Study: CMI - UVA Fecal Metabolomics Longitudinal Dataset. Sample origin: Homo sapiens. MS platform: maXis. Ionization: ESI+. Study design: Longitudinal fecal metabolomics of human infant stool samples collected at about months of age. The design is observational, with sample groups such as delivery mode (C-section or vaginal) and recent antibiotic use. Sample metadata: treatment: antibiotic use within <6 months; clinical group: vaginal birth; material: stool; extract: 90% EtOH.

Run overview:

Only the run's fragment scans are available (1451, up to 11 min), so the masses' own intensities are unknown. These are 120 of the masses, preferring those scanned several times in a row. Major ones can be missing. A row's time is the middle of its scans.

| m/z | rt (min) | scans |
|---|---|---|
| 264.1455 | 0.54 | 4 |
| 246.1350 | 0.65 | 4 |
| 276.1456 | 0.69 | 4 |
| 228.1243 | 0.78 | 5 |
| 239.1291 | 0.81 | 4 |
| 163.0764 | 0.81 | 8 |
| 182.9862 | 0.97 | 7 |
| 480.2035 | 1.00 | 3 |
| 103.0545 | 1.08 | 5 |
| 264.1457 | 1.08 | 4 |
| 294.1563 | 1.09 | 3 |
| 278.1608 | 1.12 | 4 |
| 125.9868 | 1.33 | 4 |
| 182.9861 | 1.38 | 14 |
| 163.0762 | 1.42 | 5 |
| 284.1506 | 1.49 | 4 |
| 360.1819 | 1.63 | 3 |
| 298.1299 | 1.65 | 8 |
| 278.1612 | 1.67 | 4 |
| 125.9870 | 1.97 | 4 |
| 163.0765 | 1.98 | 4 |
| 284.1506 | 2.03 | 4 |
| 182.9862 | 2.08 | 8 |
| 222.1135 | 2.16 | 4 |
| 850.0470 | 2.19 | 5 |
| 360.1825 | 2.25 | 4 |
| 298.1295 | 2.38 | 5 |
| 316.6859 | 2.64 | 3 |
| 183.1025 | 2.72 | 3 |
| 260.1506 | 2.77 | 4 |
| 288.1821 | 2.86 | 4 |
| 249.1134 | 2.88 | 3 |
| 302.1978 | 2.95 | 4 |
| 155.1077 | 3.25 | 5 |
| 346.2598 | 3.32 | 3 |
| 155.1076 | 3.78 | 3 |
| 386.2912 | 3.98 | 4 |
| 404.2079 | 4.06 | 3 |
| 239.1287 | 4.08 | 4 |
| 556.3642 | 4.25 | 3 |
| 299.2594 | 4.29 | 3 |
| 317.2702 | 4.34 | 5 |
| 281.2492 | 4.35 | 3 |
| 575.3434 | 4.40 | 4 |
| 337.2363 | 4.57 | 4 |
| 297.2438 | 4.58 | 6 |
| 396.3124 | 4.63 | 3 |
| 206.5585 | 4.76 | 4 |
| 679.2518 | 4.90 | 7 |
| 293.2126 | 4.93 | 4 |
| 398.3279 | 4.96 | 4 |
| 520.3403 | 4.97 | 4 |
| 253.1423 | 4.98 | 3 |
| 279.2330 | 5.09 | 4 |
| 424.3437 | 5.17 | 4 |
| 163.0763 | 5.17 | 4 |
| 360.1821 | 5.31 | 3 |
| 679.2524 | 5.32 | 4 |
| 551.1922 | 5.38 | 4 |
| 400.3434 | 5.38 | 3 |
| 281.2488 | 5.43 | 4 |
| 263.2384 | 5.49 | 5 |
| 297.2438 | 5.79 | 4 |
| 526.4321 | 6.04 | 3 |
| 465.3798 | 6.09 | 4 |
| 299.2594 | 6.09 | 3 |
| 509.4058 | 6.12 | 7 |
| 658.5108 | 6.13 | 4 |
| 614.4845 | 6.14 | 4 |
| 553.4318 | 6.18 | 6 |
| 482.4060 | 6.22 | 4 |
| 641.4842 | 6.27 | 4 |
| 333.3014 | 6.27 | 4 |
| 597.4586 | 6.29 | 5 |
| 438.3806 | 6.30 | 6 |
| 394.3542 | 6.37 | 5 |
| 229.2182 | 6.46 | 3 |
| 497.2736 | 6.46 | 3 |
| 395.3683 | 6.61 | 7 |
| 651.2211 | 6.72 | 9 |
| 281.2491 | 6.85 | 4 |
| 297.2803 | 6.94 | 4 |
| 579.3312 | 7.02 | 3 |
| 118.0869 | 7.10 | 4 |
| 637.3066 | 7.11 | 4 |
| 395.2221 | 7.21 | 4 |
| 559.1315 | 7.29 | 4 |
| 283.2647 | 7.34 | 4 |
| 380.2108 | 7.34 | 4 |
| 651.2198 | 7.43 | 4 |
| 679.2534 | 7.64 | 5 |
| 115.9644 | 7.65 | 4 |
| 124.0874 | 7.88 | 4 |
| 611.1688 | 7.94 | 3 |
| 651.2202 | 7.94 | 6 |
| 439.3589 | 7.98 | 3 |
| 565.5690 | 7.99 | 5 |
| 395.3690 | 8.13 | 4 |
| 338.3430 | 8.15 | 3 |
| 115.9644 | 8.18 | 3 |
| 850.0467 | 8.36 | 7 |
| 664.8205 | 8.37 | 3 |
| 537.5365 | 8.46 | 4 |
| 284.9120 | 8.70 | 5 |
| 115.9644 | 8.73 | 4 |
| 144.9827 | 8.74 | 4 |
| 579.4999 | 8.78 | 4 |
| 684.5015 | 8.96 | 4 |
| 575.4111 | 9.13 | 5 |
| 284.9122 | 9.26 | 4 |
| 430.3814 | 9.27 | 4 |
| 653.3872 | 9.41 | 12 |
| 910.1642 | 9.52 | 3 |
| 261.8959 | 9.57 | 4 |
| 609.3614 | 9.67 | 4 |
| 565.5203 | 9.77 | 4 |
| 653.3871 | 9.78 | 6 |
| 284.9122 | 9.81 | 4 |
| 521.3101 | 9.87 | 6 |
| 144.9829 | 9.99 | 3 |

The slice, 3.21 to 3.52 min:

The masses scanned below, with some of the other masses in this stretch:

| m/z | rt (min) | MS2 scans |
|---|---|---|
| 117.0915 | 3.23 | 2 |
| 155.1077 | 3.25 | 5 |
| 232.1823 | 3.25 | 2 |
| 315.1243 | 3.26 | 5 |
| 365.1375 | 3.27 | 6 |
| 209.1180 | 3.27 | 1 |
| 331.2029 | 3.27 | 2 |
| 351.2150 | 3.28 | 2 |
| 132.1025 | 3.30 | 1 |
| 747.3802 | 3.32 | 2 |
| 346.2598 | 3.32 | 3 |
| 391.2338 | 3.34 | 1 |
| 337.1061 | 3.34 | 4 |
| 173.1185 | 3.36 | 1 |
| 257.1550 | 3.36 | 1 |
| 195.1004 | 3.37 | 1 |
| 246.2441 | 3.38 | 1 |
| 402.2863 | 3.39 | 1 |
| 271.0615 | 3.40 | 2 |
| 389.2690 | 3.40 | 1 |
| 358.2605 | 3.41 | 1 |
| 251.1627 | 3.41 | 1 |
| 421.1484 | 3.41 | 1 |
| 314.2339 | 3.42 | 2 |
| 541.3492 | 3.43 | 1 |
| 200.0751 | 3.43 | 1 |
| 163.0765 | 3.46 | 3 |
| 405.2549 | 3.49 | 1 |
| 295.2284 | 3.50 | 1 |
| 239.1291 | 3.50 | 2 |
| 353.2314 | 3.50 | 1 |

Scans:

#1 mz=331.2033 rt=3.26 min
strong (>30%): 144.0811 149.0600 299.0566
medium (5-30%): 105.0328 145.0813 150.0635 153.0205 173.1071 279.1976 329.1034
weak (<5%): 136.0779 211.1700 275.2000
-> Tentative composition C19H27N2O3+. A better scan would help confirm this.
Peaks:
144.0811 = C10H10N+
149.0600 = C9H9O2+
173.1071 = C11H13N2+
211.1700 = C13H23O2+

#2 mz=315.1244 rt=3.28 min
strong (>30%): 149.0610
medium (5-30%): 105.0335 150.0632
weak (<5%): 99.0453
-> [M+H]+ of C18H18O5, probably Diethylene glycol dibenzoate, O=C(OCCOCCOC(=O)c1ccccc1)c1ccccc1.
Possible structures for C18H18O5 [M+H]+ (probability):
Diethylene glycol dibenzoate, O=C(OCCOCCOC(=O)c1ccccc1)c1ccccc1 (0.81)
none of these (0.19)
Peaks:
99.0453 = C5H7O2+
105.0335 = C7H5O+ benzoyl
149.0610 = C9H9O2+ (*CCOC(=O)c1ccccc1)

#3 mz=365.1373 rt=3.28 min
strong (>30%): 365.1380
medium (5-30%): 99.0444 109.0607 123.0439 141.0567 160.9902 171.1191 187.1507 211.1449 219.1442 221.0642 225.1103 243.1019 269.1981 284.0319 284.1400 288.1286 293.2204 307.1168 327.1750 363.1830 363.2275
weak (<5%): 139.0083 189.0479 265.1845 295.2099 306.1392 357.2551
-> Tentative composition C20H22NaO5+. A better scan would help confirm this.

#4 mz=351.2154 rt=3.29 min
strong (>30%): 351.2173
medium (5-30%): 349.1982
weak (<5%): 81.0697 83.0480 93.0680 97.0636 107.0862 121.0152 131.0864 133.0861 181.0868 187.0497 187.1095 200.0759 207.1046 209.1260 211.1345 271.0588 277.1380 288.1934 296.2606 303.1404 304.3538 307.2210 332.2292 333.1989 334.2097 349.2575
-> Tentative composition C18H32NaO5+. A better scan would help confirm this.

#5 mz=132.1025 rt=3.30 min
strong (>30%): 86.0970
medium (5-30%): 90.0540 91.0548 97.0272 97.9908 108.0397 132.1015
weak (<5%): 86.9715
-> [M+H]+ of C6H13NO2; a weak lead is Leucine, CC(C)CC(N)C(=O)O or something close to it.
Peaks:
86.0970 = C5H12N+
132.1015 = precursor

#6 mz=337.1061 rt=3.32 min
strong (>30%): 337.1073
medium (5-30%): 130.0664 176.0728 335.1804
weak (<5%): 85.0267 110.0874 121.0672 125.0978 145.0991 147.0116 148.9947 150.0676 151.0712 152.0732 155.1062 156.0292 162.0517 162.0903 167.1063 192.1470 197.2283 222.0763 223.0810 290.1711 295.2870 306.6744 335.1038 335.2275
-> Composition C18H18NaO5+; not identified further. Another ion of the same compound would help confirm this.

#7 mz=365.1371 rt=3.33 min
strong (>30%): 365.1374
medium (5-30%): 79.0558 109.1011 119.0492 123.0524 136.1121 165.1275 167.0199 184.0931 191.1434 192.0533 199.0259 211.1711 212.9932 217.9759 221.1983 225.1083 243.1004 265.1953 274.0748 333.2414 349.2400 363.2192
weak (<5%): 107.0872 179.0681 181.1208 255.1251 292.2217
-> Tentative composition C20H22NaO5+. A better scan would help confirm this.

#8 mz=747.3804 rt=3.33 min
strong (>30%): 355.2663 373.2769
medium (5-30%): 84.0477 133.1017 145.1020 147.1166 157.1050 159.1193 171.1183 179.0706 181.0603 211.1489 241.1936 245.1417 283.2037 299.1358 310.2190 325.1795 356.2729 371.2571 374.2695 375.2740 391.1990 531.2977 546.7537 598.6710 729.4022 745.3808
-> Tentative composition C36H59O16+. Likely class: Steroids and steroid derivatives.
Peaks:
133.1017 = C10H13+
145.1020 = C11H13+
147.1166 = C11H15+
171.1183 = C13H15+
179.0706 = C10H11O3+
211.1489 = C16H19+
299.1358 = C11H23O9+
325.1795 = C21H25O3+
355.2663 = C24H35O2+
356.2729 = C24H36O2+•
373.2769 = C24H37O3+
391.1990 = C18H31O9+

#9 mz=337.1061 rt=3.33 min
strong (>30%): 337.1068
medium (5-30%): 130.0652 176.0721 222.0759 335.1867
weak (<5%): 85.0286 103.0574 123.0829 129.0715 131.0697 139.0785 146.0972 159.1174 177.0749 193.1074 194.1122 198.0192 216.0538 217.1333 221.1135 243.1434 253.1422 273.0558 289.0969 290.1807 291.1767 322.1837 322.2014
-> Composition C18H18NaO5+; not identified further. Another ion of the same compound would help confirm this.

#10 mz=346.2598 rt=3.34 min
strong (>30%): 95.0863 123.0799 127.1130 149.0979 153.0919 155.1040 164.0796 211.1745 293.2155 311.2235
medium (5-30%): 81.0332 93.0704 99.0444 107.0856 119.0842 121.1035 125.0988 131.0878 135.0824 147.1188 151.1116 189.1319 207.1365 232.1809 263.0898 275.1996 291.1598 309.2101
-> Tentative composition C18H36NO5+. Much of the strong signal is not assigned to this ion.

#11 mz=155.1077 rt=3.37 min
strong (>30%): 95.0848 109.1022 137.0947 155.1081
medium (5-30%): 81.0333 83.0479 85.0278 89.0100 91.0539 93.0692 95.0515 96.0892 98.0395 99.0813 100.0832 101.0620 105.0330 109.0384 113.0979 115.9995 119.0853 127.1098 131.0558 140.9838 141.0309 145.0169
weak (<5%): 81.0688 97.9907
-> Composition C9H15O2+; not identified further. A better scan would help confirm this.

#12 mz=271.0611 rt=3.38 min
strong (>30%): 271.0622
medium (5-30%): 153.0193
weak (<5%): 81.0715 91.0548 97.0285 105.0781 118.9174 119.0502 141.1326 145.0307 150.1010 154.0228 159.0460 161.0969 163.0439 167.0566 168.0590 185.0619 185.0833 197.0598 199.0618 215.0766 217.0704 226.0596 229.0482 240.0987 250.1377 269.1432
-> Composition C15H11O5+; not identified further. Likely class: Flavonoids.
Peaks:
91.0548 = C7H7+
97.0285 = C5H5O2+
119.0502 = C8H7O+
153.0193 = C7H5O4+
197.0598 = C13H9O2+
271.0622 = precursor

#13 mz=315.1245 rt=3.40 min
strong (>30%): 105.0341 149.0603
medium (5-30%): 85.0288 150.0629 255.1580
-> [M+H]+ of C18H18O5; a weak lead is Diethylene glycol dibenzoate, O=C(OCCOCCOC(=O)c1ccccc1)c1ccccc1 or something close to it. A better scan would help confirm this.
Possible structures for C18H18O5 [M+H]+ (probability):
Diethylene glycol dibenzoate, O=C(OCCOCCOC(=O)c1ccccc1)c1ccccc1 (0.46)
none of these (0.54)
Peaks:
85.0288 = C4H5O2+
105.0341 = C7H5O+
149.0603 = C9H9O2+

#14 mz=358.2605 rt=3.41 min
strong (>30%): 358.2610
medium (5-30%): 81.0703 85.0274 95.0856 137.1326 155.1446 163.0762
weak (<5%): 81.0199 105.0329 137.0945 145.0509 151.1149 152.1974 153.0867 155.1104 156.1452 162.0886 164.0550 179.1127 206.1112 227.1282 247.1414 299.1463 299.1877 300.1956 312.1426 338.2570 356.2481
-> Composition C19H36NO5+; not identified further.
Peaks:
81.0703 = C6H9+
95.0856 = C7H11+
137.1326 = C10H17+
145.0509 = C6H9O4+
155.1446 = C10H19O+
163.0762 = C10H11O2+
227.1282 = C12H19O4+
299.1877 = C16H27O5+
358.2610 = precursor

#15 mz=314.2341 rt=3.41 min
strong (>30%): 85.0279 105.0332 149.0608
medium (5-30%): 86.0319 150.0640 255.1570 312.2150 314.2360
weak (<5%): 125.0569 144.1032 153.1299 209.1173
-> Composition C17H32NO4+; not identified further. A better scan would help confirm this.
Peaks:
85.0279 = C4H5O2+
105.0332 = C7H5O+
144.1032 = C7H14NO2+
149.0608 = C9H9O2+
314.2360 = precursor

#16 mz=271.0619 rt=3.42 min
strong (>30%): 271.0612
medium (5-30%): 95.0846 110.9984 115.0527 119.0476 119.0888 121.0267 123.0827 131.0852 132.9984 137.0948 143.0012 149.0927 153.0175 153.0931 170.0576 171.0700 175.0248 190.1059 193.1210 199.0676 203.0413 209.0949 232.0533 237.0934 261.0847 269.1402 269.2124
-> Composition C15H11O5+; not identified further. A better scan would help confirm this.

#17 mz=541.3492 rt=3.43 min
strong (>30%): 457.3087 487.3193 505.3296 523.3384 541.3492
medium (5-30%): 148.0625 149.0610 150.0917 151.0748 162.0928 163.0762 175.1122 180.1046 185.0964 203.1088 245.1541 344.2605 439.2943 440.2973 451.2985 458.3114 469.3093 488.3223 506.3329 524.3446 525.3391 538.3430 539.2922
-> Losses from the precursor: H2O to 523.3384, 2 H2O to 505.3296. By mass alone: 148.0625 C6H6N5+. Formula: undetermined. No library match.

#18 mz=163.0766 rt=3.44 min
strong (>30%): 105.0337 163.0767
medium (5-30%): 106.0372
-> Ion C10H11O2+, likely [M+H]+ of C10H10O2; structure open. A better scan would help confirm this.
Possible structures (probability):
CC(C)C(=O)c1ccc(O)c(O)c1 as [M+H-H2O]+ (0.11)
Benzoylacetone, CC(=O)CC(=O)c1ccccc1 as [M+H]+ (0.07)
Allyl benzoate, C=CCOC(=O)c1ccccc1 as [M+H]+ (0.06)
none of these (0.76)
Peaks:
105.0337 = C7H5O+
163.0767 = precursor

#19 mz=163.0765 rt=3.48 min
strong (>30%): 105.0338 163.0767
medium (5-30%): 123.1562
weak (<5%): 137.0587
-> Ion C10H11O2+, likely [M+H]+ of C10H10O2; structure open. A better scan would help confirm this.
Possible structures (probability):
CC(C)C(=O)c1ccc(O)c(O)c1 as [M+H-H2O]+ (0.12)
Benzoylacetone, CC(=O)CC(=O)c1ccccc1 as [M+H]+ (0.08)
Allyl benzoate, C=CCOC(=O)c1ccccc1 as [M+H]+ (0.06)
none of these (0.74)
Peaks:
105.0338 = C7H5O+
163.0767 = precursor

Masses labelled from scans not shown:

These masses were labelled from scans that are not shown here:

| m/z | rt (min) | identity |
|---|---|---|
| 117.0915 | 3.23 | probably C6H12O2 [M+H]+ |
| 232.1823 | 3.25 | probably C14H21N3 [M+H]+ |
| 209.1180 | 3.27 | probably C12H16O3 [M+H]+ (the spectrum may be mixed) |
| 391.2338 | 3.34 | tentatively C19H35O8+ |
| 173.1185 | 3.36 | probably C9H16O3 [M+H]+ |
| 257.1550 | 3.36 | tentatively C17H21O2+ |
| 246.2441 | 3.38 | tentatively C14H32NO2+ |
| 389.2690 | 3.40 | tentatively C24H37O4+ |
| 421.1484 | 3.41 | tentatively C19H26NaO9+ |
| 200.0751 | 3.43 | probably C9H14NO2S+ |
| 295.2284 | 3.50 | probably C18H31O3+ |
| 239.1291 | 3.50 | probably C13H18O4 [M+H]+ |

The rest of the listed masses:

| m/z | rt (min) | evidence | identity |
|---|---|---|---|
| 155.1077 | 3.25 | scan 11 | probably C9H15O2+ |
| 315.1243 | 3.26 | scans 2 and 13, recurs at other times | likely Diethylene glycol dibenzoate, C18H18O5 [M+H]+, usually a lab contaminant (perhaps background, or a peak's tail) |
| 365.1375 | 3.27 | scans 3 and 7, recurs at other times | tentatively C20H22NaO5+ (perhaps background, or a peak's tail) |
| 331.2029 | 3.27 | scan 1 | tentatively C19H27N2O3+ |
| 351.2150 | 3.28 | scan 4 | tentatively C18H32NaO5+ |
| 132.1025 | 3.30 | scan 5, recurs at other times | tentatively Leucine or an isomer, C6H13NO2 [M+H]+ (perhaps background, or a peak's tail) |
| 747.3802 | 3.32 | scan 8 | tentatively C36H59O16+ |
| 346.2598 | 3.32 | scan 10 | tentatively C18H36NO5+ (the spectrum may be mixed) |
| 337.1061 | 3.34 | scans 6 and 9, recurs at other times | probably C18H18NaO5+ (perhaps background, or a peak's tail) |
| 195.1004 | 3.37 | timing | probably [M+Na]+ of the molecule that gives 173.1185 (C9H16O3) |
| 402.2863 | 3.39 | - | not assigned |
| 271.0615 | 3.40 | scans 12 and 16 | C15H11O5+ |
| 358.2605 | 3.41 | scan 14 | C19H36NO5+ |
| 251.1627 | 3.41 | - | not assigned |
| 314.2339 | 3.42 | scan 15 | probably C17H32NO4+ |
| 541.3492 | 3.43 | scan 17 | not assigned |
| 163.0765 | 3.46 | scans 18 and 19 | probably C10H10O2 [M+H]+ |
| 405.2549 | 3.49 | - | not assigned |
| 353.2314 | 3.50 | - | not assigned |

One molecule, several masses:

- At 3.36 min, 2 masses probably come from one molecule, C9H16O3: 173.1185 [M+H]+ and 195.1004 [M+Na]+.